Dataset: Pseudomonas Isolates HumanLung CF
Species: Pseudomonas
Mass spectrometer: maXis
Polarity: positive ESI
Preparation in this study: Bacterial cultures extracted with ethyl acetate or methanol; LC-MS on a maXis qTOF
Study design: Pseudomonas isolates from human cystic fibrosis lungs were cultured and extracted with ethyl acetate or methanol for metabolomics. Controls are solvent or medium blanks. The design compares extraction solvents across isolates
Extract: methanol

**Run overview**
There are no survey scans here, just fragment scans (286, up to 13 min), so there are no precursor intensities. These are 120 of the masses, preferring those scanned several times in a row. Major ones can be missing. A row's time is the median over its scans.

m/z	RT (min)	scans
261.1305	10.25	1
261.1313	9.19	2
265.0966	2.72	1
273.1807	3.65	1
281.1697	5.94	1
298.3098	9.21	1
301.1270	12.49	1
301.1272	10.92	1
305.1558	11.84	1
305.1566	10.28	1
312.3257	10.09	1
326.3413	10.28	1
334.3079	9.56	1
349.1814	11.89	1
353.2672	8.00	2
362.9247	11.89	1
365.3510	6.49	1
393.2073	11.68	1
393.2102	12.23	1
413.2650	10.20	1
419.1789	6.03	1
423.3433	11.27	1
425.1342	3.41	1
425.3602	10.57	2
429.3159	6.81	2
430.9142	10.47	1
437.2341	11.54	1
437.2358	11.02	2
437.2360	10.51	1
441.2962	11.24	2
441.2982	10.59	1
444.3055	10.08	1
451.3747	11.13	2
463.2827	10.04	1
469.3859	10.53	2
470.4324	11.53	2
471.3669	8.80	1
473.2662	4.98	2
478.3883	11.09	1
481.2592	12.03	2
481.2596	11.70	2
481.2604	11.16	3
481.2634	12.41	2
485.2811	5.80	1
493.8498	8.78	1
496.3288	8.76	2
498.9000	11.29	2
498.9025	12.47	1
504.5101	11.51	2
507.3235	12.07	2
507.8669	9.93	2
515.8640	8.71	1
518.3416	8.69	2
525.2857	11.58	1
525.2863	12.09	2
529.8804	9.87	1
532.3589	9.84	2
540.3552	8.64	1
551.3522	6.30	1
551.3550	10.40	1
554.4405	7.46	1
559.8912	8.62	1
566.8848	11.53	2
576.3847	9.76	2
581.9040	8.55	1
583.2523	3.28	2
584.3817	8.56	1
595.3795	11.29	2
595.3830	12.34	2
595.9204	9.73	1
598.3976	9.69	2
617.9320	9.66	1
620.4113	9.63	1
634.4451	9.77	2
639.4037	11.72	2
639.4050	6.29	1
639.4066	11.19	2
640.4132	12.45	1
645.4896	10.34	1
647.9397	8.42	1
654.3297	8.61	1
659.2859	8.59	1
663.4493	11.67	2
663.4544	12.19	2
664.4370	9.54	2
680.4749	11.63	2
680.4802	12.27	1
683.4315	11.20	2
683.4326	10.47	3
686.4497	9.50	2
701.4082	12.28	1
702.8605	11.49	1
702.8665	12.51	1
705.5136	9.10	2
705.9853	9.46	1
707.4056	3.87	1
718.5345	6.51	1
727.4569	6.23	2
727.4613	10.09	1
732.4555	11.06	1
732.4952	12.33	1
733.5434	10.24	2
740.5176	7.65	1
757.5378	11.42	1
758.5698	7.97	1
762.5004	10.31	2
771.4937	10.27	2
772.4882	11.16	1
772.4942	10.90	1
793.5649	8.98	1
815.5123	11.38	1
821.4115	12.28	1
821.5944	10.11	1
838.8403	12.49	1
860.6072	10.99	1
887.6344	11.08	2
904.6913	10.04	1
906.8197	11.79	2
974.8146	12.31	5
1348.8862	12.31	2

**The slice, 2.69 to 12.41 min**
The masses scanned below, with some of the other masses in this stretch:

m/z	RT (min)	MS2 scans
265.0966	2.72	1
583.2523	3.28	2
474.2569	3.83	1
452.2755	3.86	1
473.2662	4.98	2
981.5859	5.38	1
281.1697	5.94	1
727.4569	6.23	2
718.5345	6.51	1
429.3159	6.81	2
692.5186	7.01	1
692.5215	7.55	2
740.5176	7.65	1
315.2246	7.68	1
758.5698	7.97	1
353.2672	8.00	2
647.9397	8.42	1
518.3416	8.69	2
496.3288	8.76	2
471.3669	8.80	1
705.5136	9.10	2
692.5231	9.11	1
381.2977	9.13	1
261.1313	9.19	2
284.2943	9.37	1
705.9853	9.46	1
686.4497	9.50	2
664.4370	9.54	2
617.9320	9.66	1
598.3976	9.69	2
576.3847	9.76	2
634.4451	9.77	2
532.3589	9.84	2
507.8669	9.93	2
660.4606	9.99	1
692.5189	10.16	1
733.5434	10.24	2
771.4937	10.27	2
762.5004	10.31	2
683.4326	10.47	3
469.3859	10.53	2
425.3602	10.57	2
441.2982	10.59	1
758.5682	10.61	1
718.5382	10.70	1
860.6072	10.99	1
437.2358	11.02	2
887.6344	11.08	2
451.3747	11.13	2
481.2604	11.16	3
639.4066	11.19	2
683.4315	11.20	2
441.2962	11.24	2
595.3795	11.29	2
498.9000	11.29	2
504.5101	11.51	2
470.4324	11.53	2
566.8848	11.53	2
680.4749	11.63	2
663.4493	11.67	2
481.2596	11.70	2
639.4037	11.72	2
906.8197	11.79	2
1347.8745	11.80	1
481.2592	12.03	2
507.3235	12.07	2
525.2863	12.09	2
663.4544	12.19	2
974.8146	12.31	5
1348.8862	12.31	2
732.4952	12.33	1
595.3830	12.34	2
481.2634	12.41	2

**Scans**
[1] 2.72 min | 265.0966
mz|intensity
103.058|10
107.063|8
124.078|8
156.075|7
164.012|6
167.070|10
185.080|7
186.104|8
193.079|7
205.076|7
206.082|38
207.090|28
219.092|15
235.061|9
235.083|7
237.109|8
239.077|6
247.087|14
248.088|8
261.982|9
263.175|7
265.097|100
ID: Tentative composition C16H13N2O2+.

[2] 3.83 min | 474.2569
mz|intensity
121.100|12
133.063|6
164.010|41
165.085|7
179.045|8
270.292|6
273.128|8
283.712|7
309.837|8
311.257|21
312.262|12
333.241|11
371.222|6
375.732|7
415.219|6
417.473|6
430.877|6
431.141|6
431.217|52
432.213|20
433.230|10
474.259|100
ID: Tentatively the lipid LPE 16:1 (C21H42NO7P, [M+Na]+).
Annotated peaks: 474.259 precursor; 432.213 C18H36NNaO7P+ (C3H6 lost); 431.217 C19H37NaO7P+ (C2H5N lost); 371.222 C19H34NO4P+•; 333.241 C19H34NaO3+; 179.045 C4H13NaO4P+; 133.063 C7H10NaO+

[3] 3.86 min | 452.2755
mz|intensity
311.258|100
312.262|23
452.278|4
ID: Elutes with scan 2, and the two masses fit one molecule, C21H42NO7P, as [M+Na]+ there and [M+H]+ here. The ion is then C21H43NO7P+.
Annotated peaks: 452.278 precursor; 311.258 C19H35O3+

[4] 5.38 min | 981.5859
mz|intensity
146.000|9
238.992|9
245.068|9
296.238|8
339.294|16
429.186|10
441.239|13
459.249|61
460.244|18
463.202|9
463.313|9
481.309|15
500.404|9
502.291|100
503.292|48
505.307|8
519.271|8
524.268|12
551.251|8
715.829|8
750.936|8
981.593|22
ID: Tentative composition C46H92N2NaO14P2+. This ion alone may not settle the call.
Annotated peaks: 981.593 precursor; 296.238 C21H30N+; 146.000 C4H5NO3P+

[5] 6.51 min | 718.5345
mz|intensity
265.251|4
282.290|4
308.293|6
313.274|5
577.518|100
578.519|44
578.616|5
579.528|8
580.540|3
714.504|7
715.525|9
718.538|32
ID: The ion is C39H77NO8P+. Likely class: Glycerophospholipids.
Annotated peaks: 718.538 precursor; 577.518 C37H69O4+; 313.274 C19H37O3+; 308.293 C20H38NO+

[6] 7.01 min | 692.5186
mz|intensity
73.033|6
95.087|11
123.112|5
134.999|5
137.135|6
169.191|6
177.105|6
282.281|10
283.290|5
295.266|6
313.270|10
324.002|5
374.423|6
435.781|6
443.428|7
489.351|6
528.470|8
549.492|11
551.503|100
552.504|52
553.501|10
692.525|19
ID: The ion is C37H75NO8P+. Likely class: Glycerophospholipids.
Annotated peaks: 692.525 precursor; 551.503 C35H67O4+

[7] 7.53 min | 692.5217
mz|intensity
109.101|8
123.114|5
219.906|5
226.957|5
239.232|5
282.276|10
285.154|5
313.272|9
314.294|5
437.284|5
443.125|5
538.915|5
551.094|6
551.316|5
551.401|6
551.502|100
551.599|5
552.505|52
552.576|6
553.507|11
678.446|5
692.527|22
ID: Tentative composition C37H75NO8P+. A better scan would help confirm this.
Annotated peaks: 692.527 precursor; 551.502 C35H67O4+; 109.101 C8H13+

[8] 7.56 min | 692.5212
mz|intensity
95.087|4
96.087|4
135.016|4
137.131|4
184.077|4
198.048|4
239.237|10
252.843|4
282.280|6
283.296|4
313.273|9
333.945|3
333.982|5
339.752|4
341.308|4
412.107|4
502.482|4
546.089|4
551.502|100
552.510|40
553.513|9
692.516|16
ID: Tentative composition C37H75NO8P+. A better scan would help confirm this.
Annotated peaks: 692.516 precursor; 551.502 C35H67O4+; 313.273 C19H37O3+; 282.280 C18H36NO+; 239.237 C16H31O+

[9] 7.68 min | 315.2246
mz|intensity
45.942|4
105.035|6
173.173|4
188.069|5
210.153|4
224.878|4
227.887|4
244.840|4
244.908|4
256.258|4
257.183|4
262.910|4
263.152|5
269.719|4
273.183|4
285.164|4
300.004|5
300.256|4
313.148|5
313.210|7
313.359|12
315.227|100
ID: Tentative composition C14H32N2NaO4+. This ion alone may not settle the call.

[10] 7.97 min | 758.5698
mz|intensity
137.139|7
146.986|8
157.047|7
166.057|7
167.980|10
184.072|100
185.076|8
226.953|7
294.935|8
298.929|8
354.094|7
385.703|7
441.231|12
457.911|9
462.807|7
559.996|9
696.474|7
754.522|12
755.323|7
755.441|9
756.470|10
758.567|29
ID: Tentative composition C42H81NO8P+.

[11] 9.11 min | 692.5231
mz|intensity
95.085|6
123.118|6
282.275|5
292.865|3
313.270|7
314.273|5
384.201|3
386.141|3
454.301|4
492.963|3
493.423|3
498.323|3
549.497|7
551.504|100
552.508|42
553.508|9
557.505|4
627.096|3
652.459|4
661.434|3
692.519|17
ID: The ion is C37H75NO8P+. Likely class: Glycerophospholipids.
Annotated peaks: 692.519 precursor; 557.505 C34H70O3P+; 551.504 C35H67O4+; 123.118 C9H15+; 95.085 C7H11+

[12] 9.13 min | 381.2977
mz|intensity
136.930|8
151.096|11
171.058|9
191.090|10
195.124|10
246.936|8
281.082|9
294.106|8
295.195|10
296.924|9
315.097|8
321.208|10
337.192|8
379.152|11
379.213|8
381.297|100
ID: The ion is C21H42NaO4+. This ion alone may not settle the call.

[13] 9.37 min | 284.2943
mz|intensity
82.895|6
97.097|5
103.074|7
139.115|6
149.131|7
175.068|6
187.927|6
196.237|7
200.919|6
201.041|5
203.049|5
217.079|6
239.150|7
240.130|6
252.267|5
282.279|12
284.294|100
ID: Tentative composition C18H38NO+.

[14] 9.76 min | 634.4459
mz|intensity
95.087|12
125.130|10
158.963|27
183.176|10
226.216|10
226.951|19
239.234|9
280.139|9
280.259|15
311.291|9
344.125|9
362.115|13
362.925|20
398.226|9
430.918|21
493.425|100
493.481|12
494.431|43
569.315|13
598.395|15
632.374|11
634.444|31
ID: Likely formula C33H64NO8P ([M+H]+, ion C33H65NO8P+).

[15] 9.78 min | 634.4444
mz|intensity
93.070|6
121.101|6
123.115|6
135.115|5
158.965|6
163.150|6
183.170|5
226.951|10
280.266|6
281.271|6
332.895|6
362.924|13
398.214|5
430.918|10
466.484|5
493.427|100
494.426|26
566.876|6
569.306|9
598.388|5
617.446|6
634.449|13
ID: Tentative composition C33H65NO8P+. Likely class: Glycerophospholipids.
Annotated peaks: 634.449 precursor; 493.427 C31H57O4+; 121.101 C9H13+; 93.070 C7H9+

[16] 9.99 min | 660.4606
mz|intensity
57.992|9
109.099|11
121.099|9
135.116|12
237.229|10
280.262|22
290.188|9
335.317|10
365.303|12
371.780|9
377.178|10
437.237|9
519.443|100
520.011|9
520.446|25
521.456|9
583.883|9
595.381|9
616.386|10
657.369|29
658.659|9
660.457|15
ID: Likely formula C35H66NO8P ([M+H]+, ion C35H67NO8P+). Likely class: Glycerophospholipids.
Annotated peaks: 660.457 precursor; 521.456 C33H61O4+; 519.443 C33H59O4+; 290.188 C14H29NO3P+; 135.116 C10H15+; 57.992 CNO2+

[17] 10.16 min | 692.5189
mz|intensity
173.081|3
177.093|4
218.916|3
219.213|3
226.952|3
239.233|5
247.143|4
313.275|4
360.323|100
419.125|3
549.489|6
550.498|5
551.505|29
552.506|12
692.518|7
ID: Tentative composition C37H75NO8P+. Likely class: Glycerophospholipids.
Annotated peaks: 692.518 precursor; 551.505 C35H67O4+; 550.498 C31H69NO4P+; 549.489 C35H65O4+; 313.275 C19H37O3+

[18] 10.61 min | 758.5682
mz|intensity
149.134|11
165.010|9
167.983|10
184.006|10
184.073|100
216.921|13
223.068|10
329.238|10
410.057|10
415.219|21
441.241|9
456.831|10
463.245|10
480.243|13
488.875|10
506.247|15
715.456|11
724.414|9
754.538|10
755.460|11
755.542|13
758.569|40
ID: Likely the lipid PC 34:2 (C42H80NO8P, [M+H]+).

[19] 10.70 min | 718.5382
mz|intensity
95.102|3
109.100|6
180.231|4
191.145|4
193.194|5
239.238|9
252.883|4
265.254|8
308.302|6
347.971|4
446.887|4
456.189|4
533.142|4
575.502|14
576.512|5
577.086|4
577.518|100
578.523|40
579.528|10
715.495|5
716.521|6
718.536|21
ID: The ion is C39H77NO8P+. Likely class: Glycerophospholipids.
Annotated peaks: 718.536 precursor; 577.518 C37H69O4+; 576.512 C33H71NO4P+; 575.502 C37H67O4+; 265.254 C18H33O+; 193.194 C14H25+

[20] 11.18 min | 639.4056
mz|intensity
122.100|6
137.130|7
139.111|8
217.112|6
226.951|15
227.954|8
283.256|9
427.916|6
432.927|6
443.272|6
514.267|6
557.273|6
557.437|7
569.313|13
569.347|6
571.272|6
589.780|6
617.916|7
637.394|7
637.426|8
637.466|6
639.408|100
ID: Tentative composition C33H60NaO10+. A better scan would help confirm this.

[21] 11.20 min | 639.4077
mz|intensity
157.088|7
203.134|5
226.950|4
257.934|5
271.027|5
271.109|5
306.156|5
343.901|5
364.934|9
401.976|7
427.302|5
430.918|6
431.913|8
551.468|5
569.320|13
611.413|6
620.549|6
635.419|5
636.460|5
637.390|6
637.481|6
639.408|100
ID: Tentative composition C33H60NaO10+. A better scan would help confirm this.

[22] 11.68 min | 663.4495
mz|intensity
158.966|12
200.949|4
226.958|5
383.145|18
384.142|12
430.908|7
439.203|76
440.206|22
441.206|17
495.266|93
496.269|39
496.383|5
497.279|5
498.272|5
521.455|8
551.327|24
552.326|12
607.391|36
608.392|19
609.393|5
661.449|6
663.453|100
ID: [M+H]+ of C42H63O4P, probably Tris(2,4-di-tert-butylphenyl)phosphate, CC(C)(C)c1ccc(OP(=O)(Oc2ccc(C(C)(C)C)cc2C(C)(C)C)Oc2ccc(C(C)(C)C)cc2C(C)(C)C)c(C(C)(C)C)c1. Likely class: Organic phosphoric acids and derivatives.
Annotated peaks: 663.453 precursor; 607.391 C38H56O4P+ (C4H8 lost); 551.327 C34H48O4P+; 495.266 C30H40O4P+; 439.203 C26H32O4P+
Chance of each structure for C42H63O4P [M+H]+: 81% Tris(2,4-di-tert-butylphenyl)phosphate, CC(C)(C)c1ccc(OP(=O)(Oc2ccc(C(C)(C)C)cc2C(C)(C)C)Oc2ccc(C(C)(C)C)cc2C(C)(C)C)c(C(C)(C)C)c1; 19% none of these

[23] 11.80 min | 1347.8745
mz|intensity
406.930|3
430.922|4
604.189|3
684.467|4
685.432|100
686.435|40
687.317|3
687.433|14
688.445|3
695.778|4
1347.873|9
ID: Tentative composition C84H126NaO8P2+. This ion alone may not settle the call. Much of the strong signal is not assigned to this ion.

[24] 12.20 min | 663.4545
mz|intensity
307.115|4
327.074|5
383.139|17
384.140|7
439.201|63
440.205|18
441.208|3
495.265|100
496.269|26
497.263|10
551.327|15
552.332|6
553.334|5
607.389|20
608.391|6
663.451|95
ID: [M+H]+ of C42H63O4P, probably Tris(2,4-di-tert-butylphenyl)phosphate, CC(C)(C)c1ccc(OP(=O)(Oc2ccc(C(C)(C)C)cc2C(C)(C)C)Oc2ccc(C(C)(C)C)cc2C(C)(C)C)c(C(C)(C)C)c1. Likely class: Organic phosphoric acids and derivatives.
Annotated peaks: 663.451 precursor; 607.389 C38H56O4P+ (C4H8 lost); 551.327 C34H48O4P+; 495.265 C30H40O4P+
Chance of each structure for C42H63O4P [M+H]+: 82% Tris(2,4-di-tert-butylphenyl)phosphate, CC(C)(C)c1ccc(OP(=O)(Oc2ccc(C(C)(C)C)cc2C(C)(C)C)Oc2ccc(C(C)(C)C)cc2C(C)(C)C)c(C(C)(C)C)c1; 18% none of these

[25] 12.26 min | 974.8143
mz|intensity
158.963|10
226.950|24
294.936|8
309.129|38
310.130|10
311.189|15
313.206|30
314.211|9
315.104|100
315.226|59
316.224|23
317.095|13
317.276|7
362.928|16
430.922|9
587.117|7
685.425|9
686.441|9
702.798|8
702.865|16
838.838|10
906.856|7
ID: Tentative composition C63H108NO6+.

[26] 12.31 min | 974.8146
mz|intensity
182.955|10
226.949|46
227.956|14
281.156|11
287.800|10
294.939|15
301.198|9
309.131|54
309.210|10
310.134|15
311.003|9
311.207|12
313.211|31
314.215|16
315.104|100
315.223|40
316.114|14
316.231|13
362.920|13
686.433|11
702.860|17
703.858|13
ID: Tentative composition C63H108NO6+. A better scan would help confirm this. Much of the strong signal is not assigned to this ion.

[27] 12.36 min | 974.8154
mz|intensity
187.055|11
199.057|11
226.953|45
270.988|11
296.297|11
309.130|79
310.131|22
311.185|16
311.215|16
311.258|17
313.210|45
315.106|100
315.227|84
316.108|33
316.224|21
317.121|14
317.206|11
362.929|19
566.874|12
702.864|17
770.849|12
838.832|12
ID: Tentative composition C63H108NO6+.

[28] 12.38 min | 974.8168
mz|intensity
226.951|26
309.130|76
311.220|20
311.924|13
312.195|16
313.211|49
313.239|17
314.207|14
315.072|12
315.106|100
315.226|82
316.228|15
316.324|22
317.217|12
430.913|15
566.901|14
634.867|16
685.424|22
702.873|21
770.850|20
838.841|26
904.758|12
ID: Tentative composition C63H108NO6+. A better scan would help confirm this.

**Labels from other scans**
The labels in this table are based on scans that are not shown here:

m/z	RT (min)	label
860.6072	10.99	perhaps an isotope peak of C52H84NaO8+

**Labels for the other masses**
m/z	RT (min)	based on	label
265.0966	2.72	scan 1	tentatively C16H13N2O2+
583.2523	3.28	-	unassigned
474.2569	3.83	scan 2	tentatively LPE 16:1, C21H42NO7P [M+Na]+
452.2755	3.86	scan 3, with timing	probably [M+H]+ of the molecule that gives 474.2569 (tentatively LPE 16:1)
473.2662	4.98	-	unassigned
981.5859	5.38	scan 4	tentatively C46H92N2NaO14P2+
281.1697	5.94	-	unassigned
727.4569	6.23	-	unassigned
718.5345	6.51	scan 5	C39H77NO8P+
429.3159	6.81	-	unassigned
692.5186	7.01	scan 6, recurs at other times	C37H75NO8P+ (perhaps background, or a peak's tail)
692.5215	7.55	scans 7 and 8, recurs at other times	tentatively C37H75NO8P+ (perhaps background, or a peak's tail)
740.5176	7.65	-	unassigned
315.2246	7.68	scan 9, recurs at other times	tentatively C14H32N2NaO4+ (perhaps background, or a peak's tail)
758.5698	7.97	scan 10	tentatively C42H81NO8P+
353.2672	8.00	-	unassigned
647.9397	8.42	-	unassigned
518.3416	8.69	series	likely a PEG-type polymer or detergent, in a series 44.026 Da apart in neutral mass
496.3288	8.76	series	likely a PEG-type polymer or detergent, in a series 44.026 Da apart in neutral mass
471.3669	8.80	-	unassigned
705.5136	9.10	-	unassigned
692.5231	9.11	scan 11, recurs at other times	C37H75NO8P+ (perhaps background, or a peak's tail)
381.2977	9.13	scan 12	probably C21H42NaO4+
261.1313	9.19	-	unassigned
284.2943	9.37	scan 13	tentatively C18H38NO+
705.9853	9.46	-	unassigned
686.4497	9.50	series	likely a PEG-type polymer or detergent, in a series 44.026 Da apart in neutral mass
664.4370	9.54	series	likely a PEG-type polymer or detergent, in a series 44.026 Da apart in neutral mass
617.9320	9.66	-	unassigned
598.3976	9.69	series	likely a PEG-type polymer or detergent, in a series 44.026 Da apart in neutral mass
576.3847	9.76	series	likely a PEG-type polymer or detergent, in a series 44.026 Da apart in neutral mass
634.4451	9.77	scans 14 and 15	probably C33H64NO8P [M+H]+
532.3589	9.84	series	likely a PEG-type polymer or detergent, in a series 44.026 Da apart in neutral mass
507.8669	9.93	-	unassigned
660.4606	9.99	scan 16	probably C35H66NO8P [M+H]+
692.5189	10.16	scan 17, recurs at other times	tentatively C37H75NO8P+ (perhaps background, or a peak's tail)
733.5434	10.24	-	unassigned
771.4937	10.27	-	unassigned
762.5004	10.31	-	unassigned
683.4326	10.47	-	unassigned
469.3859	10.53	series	likely a PEG-type polymer or detergent, in a series 44.026 Da apart in neutral mass
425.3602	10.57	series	likely a PEG-type polymer or detergent, in a series 44.026 Da apart in neutral mass
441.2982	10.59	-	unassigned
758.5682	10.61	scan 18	likely PC 34:2, C42H80NO8P [M+H]+
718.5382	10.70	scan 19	C39H77NO8P+
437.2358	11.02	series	likely a PEG-type polymer or detergent, in a series 44.026 Da apart in neutral mass
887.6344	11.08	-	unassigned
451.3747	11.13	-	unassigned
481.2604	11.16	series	likely a PEG-type polymer or detergent, in a series 44.026 Da apart in neutral mass
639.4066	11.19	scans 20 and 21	tentatively C33H60NaO10+, in a PEG-type series, so probably a contaminant
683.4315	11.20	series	likely a PEG-type polymer or detergent, in a series 44.026 Da apart in neutral mass
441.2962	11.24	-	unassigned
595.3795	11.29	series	likely a PEG-type polymer or detergent, in a series 44.026 Da apart in neutral mass
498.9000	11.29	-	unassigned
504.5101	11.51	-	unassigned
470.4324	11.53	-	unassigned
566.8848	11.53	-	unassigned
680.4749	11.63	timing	probably [M+NH4]+ of the molecule that gives 663.4493 (likely Tris(2,4-di-tert-butylphenyl)phosphate), usually a lab contaminant
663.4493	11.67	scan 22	likely Tris(2,4-di-tert-butylphenyl)phosphate, C42H63O4P [M+H]+, usually a lab contaminant
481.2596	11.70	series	likely a PEG-type polymer or detergent, in a series 44.026 Da apart in neutral mass
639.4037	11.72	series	likely a PEG-type polymer or detergent, in a series 44.026 Da apart in neutral mass
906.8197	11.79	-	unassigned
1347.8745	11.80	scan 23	tentatively C84H126NaO8P2+ (the spectrum may be mixed)
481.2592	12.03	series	likely a PEG-type polymer or detergent, in a series 44.026 Da apart in neutral mass
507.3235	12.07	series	likely a PEG-type polymer or detergent, in a series 44.026 Da apart in neutral mass
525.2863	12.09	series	likely a PEG-type polymer or detergent, in a series 44.026 Da apart in neutral mass
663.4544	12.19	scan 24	likely Tris(2,4-di-tert-butylphenyl)phosphate, C42H63O4P [M+H]+, usually a lab contaminant
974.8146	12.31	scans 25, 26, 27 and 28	tentatively C63H108NO6+
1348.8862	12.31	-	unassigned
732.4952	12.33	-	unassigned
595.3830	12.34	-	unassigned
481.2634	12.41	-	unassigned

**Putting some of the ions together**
- At 3.83 min, 2 masses probably come from one molecule, tentatively LPE 16:1 (C21H42NO7P): 474.2569 [M+Na]+ and 452.2755 [M+H]+.
- At 11.67 min, 2 masses probably come from one molecule, likely Tris(2,4-di-tert-butylphenyl)phosphate (C42H63O4P), usually a lab contaminant: 663.4493 [M+H]+ and 680.4749 [M+NH4]+.